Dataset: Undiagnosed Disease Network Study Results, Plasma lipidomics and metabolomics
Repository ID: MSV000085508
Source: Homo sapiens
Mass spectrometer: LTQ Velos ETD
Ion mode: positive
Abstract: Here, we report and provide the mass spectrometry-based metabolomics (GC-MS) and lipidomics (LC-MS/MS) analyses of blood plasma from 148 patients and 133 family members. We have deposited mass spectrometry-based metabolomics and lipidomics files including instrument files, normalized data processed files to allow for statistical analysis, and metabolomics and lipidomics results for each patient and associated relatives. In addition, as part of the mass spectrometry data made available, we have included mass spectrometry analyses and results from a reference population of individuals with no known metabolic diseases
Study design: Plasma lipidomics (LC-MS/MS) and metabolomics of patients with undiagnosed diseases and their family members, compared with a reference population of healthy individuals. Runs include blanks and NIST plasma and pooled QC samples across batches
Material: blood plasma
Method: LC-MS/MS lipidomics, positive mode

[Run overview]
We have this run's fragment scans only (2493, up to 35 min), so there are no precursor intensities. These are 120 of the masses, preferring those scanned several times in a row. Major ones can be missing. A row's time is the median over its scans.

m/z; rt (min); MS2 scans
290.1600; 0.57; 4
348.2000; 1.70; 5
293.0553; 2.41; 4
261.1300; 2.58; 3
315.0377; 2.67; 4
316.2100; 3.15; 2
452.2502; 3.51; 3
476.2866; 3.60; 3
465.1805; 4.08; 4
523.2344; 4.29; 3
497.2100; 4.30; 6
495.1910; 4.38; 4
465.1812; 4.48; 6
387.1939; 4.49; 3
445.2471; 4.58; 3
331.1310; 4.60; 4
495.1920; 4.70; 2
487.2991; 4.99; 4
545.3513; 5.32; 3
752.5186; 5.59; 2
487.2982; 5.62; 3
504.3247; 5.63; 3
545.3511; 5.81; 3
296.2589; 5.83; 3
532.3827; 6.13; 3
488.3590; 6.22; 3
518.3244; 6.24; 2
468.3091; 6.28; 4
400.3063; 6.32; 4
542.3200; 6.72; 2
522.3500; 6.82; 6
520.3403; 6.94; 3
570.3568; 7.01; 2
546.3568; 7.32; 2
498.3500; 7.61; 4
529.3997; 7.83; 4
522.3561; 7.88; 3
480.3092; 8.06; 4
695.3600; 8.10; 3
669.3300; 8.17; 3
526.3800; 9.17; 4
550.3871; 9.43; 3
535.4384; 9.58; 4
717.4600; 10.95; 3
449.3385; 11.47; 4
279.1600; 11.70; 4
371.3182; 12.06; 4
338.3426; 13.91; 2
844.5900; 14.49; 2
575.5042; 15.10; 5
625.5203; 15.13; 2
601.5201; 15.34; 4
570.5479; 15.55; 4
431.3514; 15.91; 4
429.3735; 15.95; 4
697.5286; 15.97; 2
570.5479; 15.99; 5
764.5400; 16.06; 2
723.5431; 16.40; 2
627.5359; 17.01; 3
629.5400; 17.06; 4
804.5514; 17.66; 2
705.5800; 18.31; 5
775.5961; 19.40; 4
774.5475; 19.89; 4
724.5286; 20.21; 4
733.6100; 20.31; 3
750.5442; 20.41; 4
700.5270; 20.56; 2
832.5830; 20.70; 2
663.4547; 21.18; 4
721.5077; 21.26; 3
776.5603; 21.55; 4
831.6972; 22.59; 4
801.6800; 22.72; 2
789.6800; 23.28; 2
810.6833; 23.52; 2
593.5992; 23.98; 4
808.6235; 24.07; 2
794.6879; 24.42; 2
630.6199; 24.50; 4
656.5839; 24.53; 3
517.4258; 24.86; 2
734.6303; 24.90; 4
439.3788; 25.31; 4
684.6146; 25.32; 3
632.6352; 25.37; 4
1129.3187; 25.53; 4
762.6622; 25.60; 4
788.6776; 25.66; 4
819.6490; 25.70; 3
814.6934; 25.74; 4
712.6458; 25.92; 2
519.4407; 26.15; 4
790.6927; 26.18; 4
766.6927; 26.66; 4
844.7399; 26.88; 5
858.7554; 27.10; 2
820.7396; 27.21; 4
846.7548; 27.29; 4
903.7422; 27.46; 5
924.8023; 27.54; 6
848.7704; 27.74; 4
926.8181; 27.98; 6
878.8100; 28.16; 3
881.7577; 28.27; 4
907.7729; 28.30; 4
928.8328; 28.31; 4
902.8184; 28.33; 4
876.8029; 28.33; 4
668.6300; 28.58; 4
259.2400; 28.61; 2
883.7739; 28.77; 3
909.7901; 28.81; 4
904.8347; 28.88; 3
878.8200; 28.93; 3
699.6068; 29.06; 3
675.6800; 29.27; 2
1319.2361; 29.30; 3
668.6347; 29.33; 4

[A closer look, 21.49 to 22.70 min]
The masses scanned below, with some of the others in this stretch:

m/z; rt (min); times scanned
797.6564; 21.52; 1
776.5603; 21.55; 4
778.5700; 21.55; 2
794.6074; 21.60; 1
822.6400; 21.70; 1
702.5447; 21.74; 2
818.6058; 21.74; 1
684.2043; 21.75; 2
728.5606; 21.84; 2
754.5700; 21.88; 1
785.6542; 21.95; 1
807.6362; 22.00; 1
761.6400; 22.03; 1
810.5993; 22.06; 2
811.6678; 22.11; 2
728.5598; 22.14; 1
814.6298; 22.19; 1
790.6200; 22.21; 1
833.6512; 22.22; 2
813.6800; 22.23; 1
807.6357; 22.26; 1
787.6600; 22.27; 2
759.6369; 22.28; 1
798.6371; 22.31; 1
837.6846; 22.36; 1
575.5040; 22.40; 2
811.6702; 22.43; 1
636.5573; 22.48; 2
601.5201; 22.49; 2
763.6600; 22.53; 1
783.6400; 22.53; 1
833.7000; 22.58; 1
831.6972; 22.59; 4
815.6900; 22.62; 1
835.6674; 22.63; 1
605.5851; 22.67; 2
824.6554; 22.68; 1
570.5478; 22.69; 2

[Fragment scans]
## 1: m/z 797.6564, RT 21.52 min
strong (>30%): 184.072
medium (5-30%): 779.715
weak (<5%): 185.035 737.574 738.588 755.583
Precursor ion composition C46H90N2O6P+; no structure assigned.

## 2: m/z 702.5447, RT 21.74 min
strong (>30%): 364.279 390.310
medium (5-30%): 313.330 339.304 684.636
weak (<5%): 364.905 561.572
Composition C39H77NO7P+; not identified further. This scan alone may not settle the call.

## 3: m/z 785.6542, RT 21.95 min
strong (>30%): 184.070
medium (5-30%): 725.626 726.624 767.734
Composition C45H90N2O6P+; not identified further.

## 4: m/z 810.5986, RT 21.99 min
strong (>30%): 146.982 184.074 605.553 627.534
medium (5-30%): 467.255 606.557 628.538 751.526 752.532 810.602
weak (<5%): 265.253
Composition C44H86NNaO8P+; not identified further. This scan alone may not settle the call.
Fragment ions:
  m/z 810.602 C44H86NNaO8P+ precursor
  m/z 751.526 C41H77NaO8P+ (loss of C3H9N)
  m/z 605.553 C39H73O4+
  m/z 467.255 C23H41NaO6P+
  m/z 146.982 C2H5NaO4P+

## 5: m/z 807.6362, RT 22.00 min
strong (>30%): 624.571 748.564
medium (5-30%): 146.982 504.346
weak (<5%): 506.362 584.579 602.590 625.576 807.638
A weak lead: SM 40:2;O2, C45H89N2O6P, [M+Na]+.
Fragment ions:
  m/z 807.638 C45H89N2NaO6P+ precursor
  m/z 748.564 C42H80NNaO6P+ (loss of C3H9N)
  m/z 504.346 C26H51NO6P+
  m/z 146.982 C2H5NaO4P+

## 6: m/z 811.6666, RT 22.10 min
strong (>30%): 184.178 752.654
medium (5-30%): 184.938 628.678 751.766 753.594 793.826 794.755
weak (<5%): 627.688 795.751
Tentative composition C47H92N2O6P+. This scan alone may not settle the call. Much of the strong signal is not assigned to this ion.

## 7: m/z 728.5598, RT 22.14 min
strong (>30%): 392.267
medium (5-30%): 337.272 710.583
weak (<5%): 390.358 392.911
Composition C41H79NO7P+; not identified further. This scan alone may not settle the call.

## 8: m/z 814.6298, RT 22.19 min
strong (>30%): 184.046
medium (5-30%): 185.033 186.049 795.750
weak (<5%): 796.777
Tentative composition C46H89NO8P+. This scan alone may not settle the call.

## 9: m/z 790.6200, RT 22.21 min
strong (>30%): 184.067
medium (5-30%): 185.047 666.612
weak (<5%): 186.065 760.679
Tentative composition C47H84NO8+. This scan alone may not settle the call. Much of the strong signal is not assigned to this ion.

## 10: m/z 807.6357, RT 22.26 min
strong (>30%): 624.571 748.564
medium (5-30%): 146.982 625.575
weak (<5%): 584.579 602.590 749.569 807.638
A weak lead: SM 40:2;O2, C45H89N2O6P, [M+Na]+.
Fragment ions:
  m/z 807.638 C45H89N2NaO6P+ precursor
  m/z 748.564 C42H80NNaO6P+ (loss of C3H9N)
  m/z 146.982 C2H5NaO4P+

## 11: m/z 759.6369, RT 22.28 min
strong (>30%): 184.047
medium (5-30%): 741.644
Tentative composition C43H88N2O6P+.

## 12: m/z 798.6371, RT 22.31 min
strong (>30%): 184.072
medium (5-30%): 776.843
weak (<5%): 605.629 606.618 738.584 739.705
Composition C46H89NO7P+; not identified further.

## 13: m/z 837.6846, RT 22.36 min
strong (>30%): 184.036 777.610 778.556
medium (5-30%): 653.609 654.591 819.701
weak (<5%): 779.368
Tentative composition C49H94N2O6P+. This scan alone may not settle the call.

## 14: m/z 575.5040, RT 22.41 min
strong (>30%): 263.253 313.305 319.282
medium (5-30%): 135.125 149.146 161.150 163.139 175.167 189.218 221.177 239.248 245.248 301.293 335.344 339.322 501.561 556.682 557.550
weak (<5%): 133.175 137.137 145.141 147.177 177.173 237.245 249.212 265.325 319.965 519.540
Composition C37H67O4+; not identified further. This scan alone may not settle the call.

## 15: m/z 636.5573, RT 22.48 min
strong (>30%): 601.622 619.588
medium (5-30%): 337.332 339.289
Tentative composition C39H74NO5+. Much of the strong signal is not assigned to this ion.

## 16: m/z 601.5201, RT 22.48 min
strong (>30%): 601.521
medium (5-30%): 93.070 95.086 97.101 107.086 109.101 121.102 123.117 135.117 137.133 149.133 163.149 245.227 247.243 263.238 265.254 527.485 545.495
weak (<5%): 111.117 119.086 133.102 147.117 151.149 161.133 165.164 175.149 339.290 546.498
Tentative composition C39H69O4+.
Fragment ions:
  m/z 601.521 C39H69O4+ precursor
  m/z 545.495 C36H65O3+ (loss of C3H4O)
  m/z 527.485 C36H63O2+ (loss of C3H6O2)
  m/z 339.290 C21H39O3+
  m/z 265.254 C18H33O+
  m/z 263.238 C18H31O+
  m/z 247.243 C18H31+
  m/z 245.227 C18H29+
  m/z 175.149 C13H19+
  m/z 165.164 C12H21+
  m/z 163.149 C12H19+
  m/z 161.133 C12H17+
  m/z 151.149 C11H19+
  m/z 149.133 C11H17+
  m/z 147.117 C11H15+
  m/z 137.133 C10H17+
  m/z 135.117 C10H15+
  m/z 133.102 C10H13+
  m/z 123.117 C9H15+
  m/z 121.102 C9H13+
  m/z 119.086 C9H11+
  m/z 111.117 C8H15+
  m/z 109.101 C8H13+
  m/z 107.086 C8H11+
  m/z 97.101 C7H13+
  m/z 95.086 C7H11+
  m/z 93.070 C7H9+

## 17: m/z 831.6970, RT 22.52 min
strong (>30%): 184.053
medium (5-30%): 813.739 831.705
C47H96N2O7P+; most likely C47H95N2O7P as [M+H]+. No structure assigned. This scan alone may not settle the call.

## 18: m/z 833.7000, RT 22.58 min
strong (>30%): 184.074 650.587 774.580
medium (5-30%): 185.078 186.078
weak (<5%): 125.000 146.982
A weak lead: SM 42:1;O3, C47H95N2O7P, [M+H]+. What was isolated is the M+2 isotope of that ion.

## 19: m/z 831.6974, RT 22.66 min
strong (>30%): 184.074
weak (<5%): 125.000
C47H96N2O7P+; most likely C47H95N2O7P as [M+H]+. No structure assigned.
Fragment ions:
  m/z 184.074 C5H15NO4P+
  m/z 125.000 C2H6O4P+

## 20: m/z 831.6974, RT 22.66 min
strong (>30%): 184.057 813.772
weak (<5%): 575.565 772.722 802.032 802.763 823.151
Tentative composition C47H96N2O7P+. This scan alone may not settle the call.

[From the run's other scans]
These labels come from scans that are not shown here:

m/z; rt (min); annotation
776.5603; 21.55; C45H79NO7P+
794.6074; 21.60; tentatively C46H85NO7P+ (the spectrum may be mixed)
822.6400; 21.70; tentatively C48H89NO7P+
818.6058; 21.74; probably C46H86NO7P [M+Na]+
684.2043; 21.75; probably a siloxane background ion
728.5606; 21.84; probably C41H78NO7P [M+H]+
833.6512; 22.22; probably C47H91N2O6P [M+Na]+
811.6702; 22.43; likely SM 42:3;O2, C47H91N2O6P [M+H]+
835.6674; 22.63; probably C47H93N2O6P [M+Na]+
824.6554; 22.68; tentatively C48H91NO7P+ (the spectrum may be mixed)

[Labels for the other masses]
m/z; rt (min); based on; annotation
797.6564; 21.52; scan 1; C46H90N2O6P+
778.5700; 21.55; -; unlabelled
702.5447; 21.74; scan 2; probably C39H77NO7P+
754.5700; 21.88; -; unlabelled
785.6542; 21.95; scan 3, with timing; probably [M+H]+ of the molecule that gives 807.6362 (tentatively SM 40:2;O2)
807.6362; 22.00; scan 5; tentatively SM 40:2;O2, C45H89N2O6P [M+Na]+
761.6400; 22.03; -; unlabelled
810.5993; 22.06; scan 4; probably C44H86NNaO8P+
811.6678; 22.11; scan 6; tentatively C47H92N2O6P+ (the spectrum may be mixed)
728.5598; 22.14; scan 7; probably C41H79NO7P+
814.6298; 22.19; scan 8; tentatively C46H89NO8P+
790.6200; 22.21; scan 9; tentatively C47H84NO8+ (the spectrum may be mixed)
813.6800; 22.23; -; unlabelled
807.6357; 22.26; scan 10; tentatively SM 40:2;O2, C45H89N2O6P [M+Na]+
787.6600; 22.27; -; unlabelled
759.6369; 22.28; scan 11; tentatively C43H88N2O6P+
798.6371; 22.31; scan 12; probably C46H89NO7P+
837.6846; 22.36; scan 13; tentatively C49H94N2O6P+
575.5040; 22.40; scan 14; probably C37H67O4+
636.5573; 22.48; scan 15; tentatively C39H74NO5+ (the spectrum may be mixed)
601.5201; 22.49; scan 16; tentatively C39H69O4+
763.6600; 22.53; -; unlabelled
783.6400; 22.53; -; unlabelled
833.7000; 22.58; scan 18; perhaps an isotope peak of C47H96N2O7P+
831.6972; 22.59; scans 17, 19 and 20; probably C47H95N2O7P [M+H]+
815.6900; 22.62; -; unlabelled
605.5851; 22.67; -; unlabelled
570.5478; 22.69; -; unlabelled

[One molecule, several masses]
- At 22.00 min, 2 masses probably come from one molecule, tentatively SM 40:2;O2 (C45H89N2O6P): 807.6362 [M+Na]+ and 785.6542 [M+H]+.